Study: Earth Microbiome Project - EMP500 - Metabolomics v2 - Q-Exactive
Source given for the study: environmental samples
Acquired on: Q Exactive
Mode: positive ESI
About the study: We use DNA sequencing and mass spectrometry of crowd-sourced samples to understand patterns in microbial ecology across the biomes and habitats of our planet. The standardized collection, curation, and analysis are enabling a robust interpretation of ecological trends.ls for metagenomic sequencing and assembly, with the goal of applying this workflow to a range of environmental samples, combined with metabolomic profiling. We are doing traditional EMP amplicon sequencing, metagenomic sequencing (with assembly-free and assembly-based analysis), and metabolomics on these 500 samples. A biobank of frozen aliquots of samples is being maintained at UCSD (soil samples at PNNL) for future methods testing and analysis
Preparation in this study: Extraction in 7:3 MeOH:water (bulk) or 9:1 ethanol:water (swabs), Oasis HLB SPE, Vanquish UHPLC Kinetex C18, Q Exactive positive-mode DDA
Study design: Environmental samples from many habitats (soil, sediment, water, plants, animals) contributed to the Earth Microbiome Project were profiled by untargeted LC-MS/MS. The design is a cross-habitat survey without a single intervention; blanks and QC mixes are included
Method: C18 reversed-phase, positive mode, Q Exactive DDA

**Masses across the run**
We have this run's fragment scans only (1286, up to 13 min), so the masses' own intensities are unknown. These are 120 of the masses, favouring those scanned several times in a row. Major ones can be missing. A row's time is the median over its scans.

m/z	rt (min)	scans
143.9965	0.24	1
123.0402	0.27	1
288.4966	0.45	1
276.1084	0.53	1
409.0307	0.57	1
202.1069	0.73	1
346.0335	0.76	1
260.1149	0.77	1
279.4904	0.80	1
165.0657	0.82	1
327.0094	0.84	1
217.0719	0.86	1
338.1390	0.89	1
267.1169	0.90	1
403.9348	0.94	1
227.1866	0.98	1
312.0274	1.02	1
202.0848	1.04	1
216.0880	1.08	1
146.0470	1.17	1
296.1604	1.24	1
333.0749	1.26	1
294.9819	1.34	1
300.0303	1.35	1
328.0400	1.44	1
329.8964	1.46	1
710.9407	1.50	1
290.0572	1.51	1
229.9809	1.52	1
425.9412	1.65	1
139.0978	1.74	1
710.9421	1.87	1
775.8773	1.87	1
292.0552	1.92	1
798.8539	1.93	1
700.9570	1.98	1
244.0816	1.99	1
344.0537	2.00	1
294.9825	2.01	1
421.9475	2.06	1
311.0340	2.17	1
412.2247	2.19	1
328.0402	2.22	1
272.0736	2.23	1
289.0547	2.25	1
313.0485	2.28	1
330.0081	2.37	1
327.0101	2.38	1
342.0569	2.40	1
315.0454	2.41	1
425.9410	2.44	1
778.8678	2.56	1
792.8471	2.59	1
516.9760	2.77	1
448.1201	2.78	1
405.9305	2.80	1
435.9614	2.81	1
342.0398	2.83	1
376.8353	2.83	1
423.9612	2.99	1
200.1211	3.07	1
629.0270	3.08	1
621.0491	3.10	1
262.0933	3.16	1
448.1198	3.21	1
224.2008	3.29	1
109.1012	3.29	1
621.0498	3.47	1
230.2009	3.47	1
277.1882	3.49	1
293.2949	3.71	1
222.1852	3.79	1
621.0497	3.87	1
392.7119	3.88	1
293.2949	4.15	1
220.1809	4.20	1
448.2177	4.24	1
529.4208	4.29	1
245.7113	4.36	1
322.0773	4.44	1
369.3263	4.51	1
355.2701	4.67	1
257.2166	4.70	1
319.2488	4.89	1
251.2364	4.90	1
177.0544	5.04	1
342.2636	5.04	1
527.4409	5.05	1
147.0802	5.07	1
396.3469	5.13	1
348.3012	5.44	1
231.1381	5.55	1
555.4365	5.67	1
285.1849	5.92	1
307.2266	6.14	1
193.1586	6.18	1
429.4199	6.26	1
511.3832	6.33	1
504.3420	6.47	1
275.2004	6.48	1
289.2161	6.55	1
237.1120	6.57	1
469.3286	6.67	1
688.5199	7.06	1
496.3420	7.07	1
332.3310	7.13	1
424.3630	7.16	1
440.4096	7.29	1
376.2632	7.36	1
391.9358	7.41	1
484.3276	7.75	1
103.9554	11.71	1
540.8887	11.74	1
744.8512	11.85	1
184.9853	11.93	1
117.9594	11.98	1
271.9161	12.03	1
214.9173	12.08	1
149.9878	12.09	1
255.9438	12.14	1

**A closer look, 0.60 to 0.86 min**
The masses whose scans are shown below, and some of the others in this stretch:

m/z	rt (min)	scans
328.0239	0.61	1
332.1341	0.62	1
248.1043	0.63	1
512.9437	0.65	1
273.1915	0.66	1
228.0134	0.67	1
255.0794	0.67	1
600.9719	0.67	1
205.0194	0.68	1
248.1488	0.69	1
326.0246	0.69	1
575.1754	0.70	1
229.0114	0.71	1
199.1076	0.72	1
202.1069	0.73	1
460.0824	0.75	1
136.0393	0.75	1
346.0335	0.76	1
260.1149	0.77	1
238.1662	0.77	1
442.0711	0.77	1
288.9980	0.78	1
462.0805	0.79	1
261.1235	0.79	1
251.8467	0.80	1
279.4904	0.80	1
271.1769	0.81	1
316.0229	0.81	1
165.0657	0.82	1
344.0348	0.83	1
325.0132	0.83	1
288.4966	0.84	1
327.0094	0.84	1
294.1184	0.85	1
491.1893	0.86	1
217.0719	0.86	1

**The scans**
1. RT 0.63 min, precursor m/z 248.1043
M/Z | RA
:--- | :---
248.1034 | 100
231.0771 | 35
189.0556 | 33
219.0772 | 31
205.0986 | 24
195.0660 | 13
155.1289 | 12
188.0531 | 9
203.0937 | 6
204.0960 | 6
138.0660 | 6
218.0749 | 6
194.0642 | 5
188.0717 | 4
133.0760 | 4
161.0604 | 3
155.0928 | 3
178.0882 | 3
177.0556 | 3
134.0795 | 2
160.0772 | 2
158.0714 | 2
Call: Probably not a sample metabolite as such: calcium adduct ion, CaC9H19N3ONa+. Confidence 0.55.

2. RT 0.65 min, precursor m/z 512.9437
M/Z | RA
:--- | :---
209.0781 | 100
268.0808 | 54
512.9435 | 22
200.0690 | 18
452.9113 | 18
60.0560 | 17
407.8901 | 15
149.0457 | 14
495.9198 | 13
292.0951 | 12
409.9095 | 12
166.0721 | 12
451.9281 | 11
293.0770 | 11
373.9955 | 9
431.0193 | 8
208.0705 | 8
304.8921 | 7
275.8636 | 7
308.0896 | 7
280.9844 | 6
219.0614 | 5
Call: Fragments with one fitting formula: 166.0721 C6H8N5O+, 149.0457 C6H5N4O+. No formula scored well. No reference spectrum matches.

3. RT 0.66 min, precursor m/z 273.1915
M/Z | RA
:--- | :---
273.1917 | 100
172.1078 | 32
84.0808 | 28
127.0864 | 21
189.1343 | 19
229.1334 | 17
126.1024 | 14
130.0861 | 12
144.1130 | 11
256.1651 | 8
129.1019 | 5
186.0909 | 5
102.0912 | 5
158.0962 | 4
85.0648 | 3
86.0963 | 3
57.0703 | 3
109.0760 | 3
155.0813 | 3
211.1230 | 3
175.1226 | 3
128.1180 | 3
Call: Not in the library, but it fragments like Arg-C5:0 (CCCCC(=O)NC(CCCNC(=N)N)C(=O)O) offset by +14.0157 = +CH2. Likely C12H24N4O3, observed as [M+H]+. Treat the relationship as a lead only.
Peak assignments: 273.1917 C12H25N4O3+ (precursor) | 256.1651 C12H22N3O3+ | 189.1343 C7H17N4O2+ | 175.1226 C11H15N2+ | 172.1078 C7H14N3O2+ | 158.0962 C11H12N+ | 155.0813 C7H11N2O2+ | 144.1130 C6H14N3O+ | 130.0861 C6H12NO2+ | 129.1019 C6H13N2O+ | 128.1180 C6H14N3+ | 127.0864 C6H11N2O+ | 126.1024 C6H12N3+ | 109.0760 C6H9N2+ | 102.0912 C5H12NO+ | 86.0963 C5H12N+ | 85.0648 C5H9O+ | 84.0808 C5H10N+ | 57.0703 C4H9+

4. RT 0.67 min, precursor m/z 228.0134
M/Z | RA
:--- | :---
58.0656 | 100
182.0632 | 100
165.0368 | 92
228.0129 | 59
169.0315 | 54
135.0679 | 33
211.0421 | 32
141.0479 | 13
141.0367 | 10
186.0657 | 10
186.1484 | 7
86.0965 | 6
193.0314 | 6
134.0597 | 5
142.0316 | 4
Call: No formula scored well. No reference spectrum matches.

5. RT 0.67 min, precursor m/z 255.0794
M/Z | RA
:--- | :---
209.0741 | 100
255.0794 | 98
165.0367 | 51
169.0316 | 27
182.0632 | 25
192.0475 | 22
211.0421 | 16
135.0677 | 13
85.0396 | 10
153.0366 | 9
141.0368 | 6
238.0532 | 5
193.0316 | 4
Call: Likely formula C11H14N2O3S ([M+H]+, ion C11H15N2O3S+). Confidence 0.98.
Ranked candidates for C11H14N2O3S [M+H]+: CSc1cc(CC(N=CN)C(=O)O)ccc1O (in silico) 11% | something else 89%
Peak assignments: 255.0794 C11H15N2O3S+ (precursor) | 238.0532 C11H12NO3S+ | 211.0421 C10H11O3S+ | 209.0741 C10H13N2OS+ | 193.0316 C10H9O2S+ | 192.0475 C10H10NOS+ | 182.0632 C9H12NOS+ | 169.0316 C8H9O2S+ | 165.0367 C9H9OS+ | 153.0366 C8H9OS+ | 141.0368 C7H9OS+ | 135.0677 C8H9NO+• | 85.0396 C3H5N2O+

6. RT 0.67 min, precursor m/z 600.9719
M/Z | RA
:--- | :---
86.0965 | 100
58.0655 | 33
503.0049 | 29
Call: Fragments with one fitting formula: 86.0965 C5H12N+, 58.0655 C3H8N+. Possible markers: 86.0965 (leucine or isoleucine immonium). No formula scored well. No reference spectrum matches.

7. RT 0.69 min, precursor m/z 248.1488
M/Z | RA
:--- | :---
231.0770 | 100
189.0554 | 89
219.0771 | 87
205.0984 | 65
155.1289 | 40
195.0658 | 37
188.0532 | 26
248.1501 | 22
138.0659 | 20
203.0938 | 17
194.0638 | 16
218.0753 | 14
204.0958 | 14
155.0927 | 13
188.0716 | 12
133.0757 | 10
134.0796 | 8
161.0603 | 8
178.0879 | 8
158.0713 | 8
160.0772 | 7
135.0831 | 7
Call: Ion formula probably C11H22NO5+. Another ion of the same compound would help confirm this. Much of the strong signal is not assigned to this ion.

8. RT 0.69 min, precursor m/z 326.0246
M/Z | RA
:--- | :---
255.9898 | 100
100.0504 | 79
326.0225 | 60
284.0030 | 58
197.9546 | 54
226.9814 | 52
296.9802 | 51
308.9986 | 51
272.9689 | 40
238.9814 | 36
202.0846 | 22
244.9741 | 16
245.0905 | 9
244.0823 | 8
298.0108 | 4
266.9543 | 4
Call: Mass differences fit NH3 to 308.9986. Fragments with one fitting formula: 100.0504 C3H6N3O+. No formula scored well. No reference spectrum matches.

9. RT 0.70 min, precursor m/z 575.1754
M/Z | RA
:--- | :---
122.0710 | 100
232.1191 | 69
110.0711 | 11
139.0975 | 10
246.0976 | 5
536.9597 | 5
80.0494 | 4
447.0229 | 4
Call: Fragments with one fitting formula: 139.0975 C6H11N4+, 122.0710 C6H8N3+, 110.0711 C5H8N3+. No formula scored well. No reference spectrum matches.

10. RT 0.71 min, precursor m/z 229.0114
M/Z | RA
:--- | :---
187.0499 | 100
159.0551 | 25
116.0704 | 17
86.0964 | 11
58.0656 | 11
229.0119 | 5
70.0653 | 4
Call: No formula scored well. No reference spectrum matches.

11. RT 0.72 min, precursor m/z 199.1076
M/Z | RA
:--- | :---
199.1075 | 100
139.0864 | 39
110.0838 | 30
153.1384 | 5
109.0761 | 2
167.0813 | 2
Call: Ion formula C9H15N2O3+; adduct and structure open. Confidence 1.00.
Peak assignments: 199.1075 C9H15N2O3+ (precursor) | 167.0813 C8H11N2O2+ | 139.0864 C7H11N2O+ | 109.0761 C6H9N2+

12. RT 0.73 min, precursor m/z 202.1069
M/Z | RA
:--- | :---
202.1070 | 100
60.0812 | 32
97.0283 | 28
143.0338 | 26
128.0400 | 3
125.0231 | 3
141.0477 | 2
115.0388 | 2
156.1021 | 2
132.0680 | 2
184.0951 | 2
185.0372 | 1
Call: Ion formula C9H16NO4+; adduct and structure open. Confidence 0.99.
Ranked candidates: [(2R,3R)-2,3-dicarboxycyclopropyl]methyl-trimethylazanium, C[N+](C)(C)CC1C(C(=O)[O-])C1C(=O)O as [M+H]+ 18% | C[N+](C)(C)CCC(=CC(=O)O)C(=O)O as [M]+ (in silico) 4% | something else 78%
Peak assignments: 202.1070 C9H16NO4+ (precursor) | 156.1021 C8H14NO2+ | 143.0338 C6H7O4+ | 125.0231 C6H5O3+ | 115.0388 C5H7O3+ | 97.0283 C5H5O2+ | 60.0812 C3H10N+

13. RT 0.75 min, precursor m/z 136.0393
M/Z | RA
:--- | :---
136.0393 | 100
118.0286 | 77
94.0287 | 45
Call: Ion formula C7H6NO2+; adduct and structure open. May be an in-source fragment. Confidence 0.99.
Peak assignments: 136.0393 C7H6NO2+ (precursor) | 118.0286 C7H4NO+ | 94.0287 C5H4NO+

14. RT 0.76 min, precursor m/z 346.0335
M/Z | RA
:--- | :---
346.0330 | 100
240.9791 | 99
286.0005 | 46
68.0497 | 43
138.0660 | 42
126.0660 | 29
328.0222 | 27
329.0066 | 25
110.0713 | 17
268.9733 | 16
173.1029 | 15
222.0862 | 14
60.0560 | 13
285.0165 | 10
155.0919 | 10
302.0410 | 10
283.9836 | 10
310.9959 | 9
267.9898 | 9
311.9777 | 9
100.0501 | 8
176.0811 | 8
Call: Mass differences fit NH3 to 329.0066, H2O to 328.0222. Ranked ion formulas (unconfirmed): C11H12N3O8S+, score 0.84. The first would be C11H11N3O8S as [M+H]+. Under C11H12N3O8S+: assigned product ions: 329.0066 C11H9N2O8S+, 328.0222 C11H10N3O7S+, 310.9959 C11H7N2O7S+, 286.0005 C10H8NO7S+, 285.0165 C10H9N2O6S+, 267.9898 C10H6NO6S+, 240.9791 C9H5O6S+, 222.0862 C10H12N3O3+, 176.0811 C9H10N3O+, 138.0660 C6H8N3O+, 126.0660 C5H8N3O+, 110.0713 C5H8N3+, 100.0501 C3H6N3O+, 68.0497 C4H6N+. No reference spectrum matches.

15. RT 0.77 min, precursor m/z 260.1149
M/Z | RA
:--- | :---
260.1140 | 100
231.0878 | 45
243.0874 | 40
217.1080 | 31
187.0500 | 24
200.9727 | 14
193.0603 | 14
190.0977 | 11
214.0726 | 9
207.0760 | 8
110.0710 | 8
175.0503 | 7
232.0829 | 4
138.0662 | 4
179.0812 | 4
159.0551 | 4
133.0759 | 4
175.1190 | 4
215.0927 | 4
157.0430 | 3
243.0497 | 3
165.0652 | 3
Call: Ion formula probably C12H14N5O2+. Confidence 0.63.
Peak assignments: 260.1140 C12H14N5O2+ (precursor) | 243.0874 C12H11N4O2+ | 232.0829 C10H10N5O2+ | 231.0878 C11H11N4O2+ | 217.1080 C11H13N4O+ | 215.0927 C11H11N4O+ | 214.0726 C10H8N5O+ | 190.0977 C10H12N3O+ | 187.0500 C10H7N2O2+ | 179.0812 C9H11N2O2+ | 175.0503 C9H7N2O2+ | 165.0652 C8H9N2O2+ | 159.0551 C9H7N2O+ | 138.0662 C6H8N3O+ | 133.0759 C8H9N2+ | 110.0710 C5H8N3+

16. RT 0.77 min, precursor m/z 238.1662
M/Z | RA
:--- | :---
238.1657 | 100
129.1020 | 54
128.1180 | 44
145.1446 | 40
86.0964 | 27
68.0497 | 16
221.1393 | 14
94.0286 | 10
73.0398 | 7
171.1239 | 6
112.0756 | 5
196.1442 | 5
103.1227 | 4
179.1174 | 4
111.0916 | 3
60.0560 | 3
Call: Likely formula C11H19N5O ([M+H]+, ion C11H20N5O+). Confidence 0.98.
Ranked candidates for C11H19N5O [M+H]+: N=C(N)NCCCCCNC(=O)c1ccc[nH]1 (in silico) 20% | something else 80%
Peak assignments: 238.1657 C11H20N5O+ (precursor) | 196.1442 C10H18N3O+ | 179.1174 C10H15N2O+ | 171.1239 C7H15N4O+ | 145.1446 C6H17N4+ | 129.1020 C6H13N2O+ | 128.1180 C6H14N3+ | 112.0756 C6H10NO+ | 111.0916 C6H11N2+ | 103.1227 C5H15N2+ | 94.0286 C5H4NO+ | 86.0964 C5H12N+ | 73.0398 C2H5N2O+ | 68.0497 C4H6N+

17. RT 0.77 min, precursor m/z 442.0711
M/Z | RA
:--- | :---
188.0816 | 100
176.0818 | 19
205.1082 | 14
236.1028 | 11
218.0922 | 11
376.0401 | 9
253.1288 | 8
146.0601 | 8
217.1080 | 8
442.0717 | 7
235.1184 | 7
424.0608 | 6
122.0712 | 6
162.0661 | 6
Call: Fragments with one fitting formula: 122.0712 C6H8N3+. Ranked ion formulas (unconfirmed): C12H22N5O7P2S+, score 0.16. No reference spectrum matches.

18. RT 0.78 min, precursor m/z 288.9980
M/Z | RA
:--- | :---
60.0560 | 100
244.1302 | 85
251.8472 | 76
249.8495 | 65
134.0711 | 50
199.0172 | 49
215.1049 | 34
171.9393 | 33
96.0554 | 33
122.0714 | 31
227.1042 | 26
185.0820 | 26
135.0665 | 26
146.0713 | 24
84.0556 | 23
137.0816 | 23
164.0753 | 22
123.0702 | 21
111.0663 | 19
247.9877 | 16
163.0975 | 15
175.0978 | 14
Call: Fragments with one fitting formula: 84.0556 C3H6N3+. No formula scored well. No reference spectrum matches.

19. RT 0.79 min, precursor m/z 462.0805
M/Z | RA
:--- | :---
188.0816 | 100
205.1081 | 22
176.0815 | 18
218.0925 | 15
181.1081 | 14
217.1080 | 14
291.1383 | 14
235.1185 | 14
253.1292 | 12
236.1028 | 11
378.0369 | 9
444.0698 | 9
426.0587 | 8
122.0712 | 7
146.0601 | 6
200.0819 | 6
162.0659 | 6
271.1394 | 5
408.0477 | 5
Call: Fragments with one fitting formula: 122.0712 C6H8N3+. Ranked ion formulas (unconfirmed): C18H17N5O8P+, score 0.21. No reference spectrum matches.

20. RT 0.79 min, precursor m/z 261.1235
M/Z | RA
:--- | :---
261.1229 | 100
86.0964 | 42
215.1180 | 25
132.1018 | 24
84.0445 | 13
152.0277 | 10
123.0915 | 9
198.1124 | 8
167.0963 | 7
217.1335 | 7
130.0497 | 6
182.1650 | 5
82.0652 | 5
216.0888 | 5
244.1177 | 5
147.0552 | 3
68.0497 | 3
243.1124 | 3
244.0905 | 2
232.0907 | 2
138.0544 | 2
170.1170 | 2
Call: Likely formula C14H16N2O3 ([M+H]+, ion C14H17N2O3+). Confidence 0.82.
Peak assignments: 261.1229 C14H17N2O3+ (precursor) | 243.1124 C14H15N2O2+ | 217.1335 C13H17N2O+ | 216.0888 C12H12N2O2+• | 215.1180 C13H15N2O+ | 147.0552 C8H7N2O+ | 138.0544 C7H8NO2+ | 130.0497 C5H8NO3+ | 123.0915 C7H11N2+ | 86.0964 C5H12N+ | 84.0445 C4H6NO+ | 82.0652 C5H8N+ | 68.0497 C4H6N+

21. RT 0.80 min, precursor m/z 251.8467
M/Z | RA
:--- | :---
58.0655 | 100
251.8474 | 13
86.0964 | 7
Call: No formula scored well. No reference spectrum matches.

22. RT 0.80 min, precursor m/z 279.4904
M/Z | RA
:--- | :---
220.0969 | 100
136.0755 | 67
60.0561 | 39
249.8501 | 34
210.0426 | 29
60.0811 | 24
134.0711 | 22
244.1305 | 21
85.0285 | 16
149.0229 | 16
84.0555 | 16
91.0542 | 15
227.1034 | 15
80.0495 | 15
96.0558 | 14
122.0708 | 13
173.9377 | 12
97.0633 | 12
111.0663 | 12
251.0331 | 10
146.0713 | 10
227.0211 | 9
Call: Fragments with one fitting formula: 60.0811 C3H10N+. No formula scored well. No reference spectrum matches.

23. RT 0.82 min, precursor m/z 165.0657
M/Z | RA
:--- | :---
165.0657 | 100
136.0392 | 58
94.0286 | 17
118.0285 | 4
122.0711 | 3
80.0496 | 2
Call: Ion formula C8H9N2O2+; adduct and structure open. Confidence 1.00.
Peak assignments: 165.0657 C8H9N2O2+ (precursor) | 136.0392 C7H6NO2+ | 118.0285 C7H4NO+ | 94.0286 C5H4NO+ | 80.0496 C5H6N+

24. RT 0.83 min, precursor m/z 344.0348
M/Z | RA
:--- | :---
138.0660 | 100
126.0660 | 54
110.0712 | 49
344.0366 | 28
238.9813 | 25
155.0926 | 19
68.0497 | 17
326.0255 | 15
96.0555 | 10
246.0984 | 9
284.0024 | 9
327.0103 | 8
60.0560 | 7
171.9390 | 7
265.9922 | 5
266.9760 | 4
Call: Likely formula C11H14BrN5O3 ([M+H]+, ion C11H15BrN5O3+). Confidence 0.97. Likely class: Carboxylic acids and derivatives.
Peak assignments: 344.0366 C11H15BrN5O3+ (precursor) | 284.0024 C10H11BrN3O2+ | 266.9760 C10H8BrN2O2+ | 265.9922 C10H9BrN3O+ | 246.0984 C11H12N5O2+ | 238.9813 C9H8BrN2O+ | 171.9390 C5H3BrNO+ | 155.0926 C6H11N4O+ | 138.0660 C6H8N3O+ | 126.0660 C5H8N3O+ | 110.0712 C5H8N3+ | 96.0555 C4H6N3+ | 68.0497 C4H6N+

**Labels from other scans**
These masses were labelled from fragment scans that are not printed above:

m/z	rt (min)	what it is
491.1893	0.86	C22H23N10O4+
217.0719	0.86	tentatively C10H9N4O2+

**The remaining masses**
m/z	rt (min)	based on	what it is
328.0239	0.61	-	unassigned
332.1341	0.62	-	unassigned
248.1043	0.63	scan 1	probably a calcium adduct ion
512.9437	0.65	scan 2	unassigned
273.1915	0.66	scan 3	probably C12H24N4O3 [M+H]+
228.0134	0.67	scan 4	unassigned
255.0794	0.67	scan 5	probably C11H14N2O3S [M+H]+
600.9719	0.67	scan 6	unassigned
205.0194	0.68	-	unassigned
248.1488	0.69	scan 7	tentatively C11H22NO5+ (the spectrum may be mixed)
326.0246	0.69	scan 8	unassigned
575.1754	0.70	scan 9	unassigned
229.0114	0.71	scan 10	unassigned
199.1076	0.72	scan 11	C9H15N2O3+
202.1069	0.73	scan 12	C9H16NO4+
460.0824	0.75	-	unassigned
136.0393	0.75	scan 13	C7H6NO2+
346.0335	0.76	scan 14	unassigned
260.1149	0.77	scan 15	tentatively C12H14N5O2+
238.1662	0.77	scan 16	probably C11H19N5O [M+H]+
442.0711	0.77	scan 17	unassigned
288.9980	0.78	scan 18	unassigned
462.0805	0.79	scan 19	unassigned
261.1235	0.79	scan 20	probably C14H16N2O3 [M+H]+
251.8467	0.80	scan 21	unassigned
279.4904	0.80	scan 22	unassigned
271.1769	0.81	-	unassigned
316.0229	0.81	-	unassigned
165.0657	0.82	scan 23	C8H9N2O2+
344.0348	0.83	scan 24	probably C11H14BrN5O3 [M+H]+
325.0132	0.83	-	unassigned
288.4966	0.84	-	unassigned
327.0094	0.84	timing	probably [M+H-NH3]+ of the molecule that gives 344.0348 (C11H14BrN5O3)
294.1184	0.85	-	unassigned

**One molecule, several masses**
- At 0.83 min, 2 masses probably come from one molecule, C11H14BrN5O3: 344.0348 [M+H]+ and 327.0094 [M+H-NH3]+.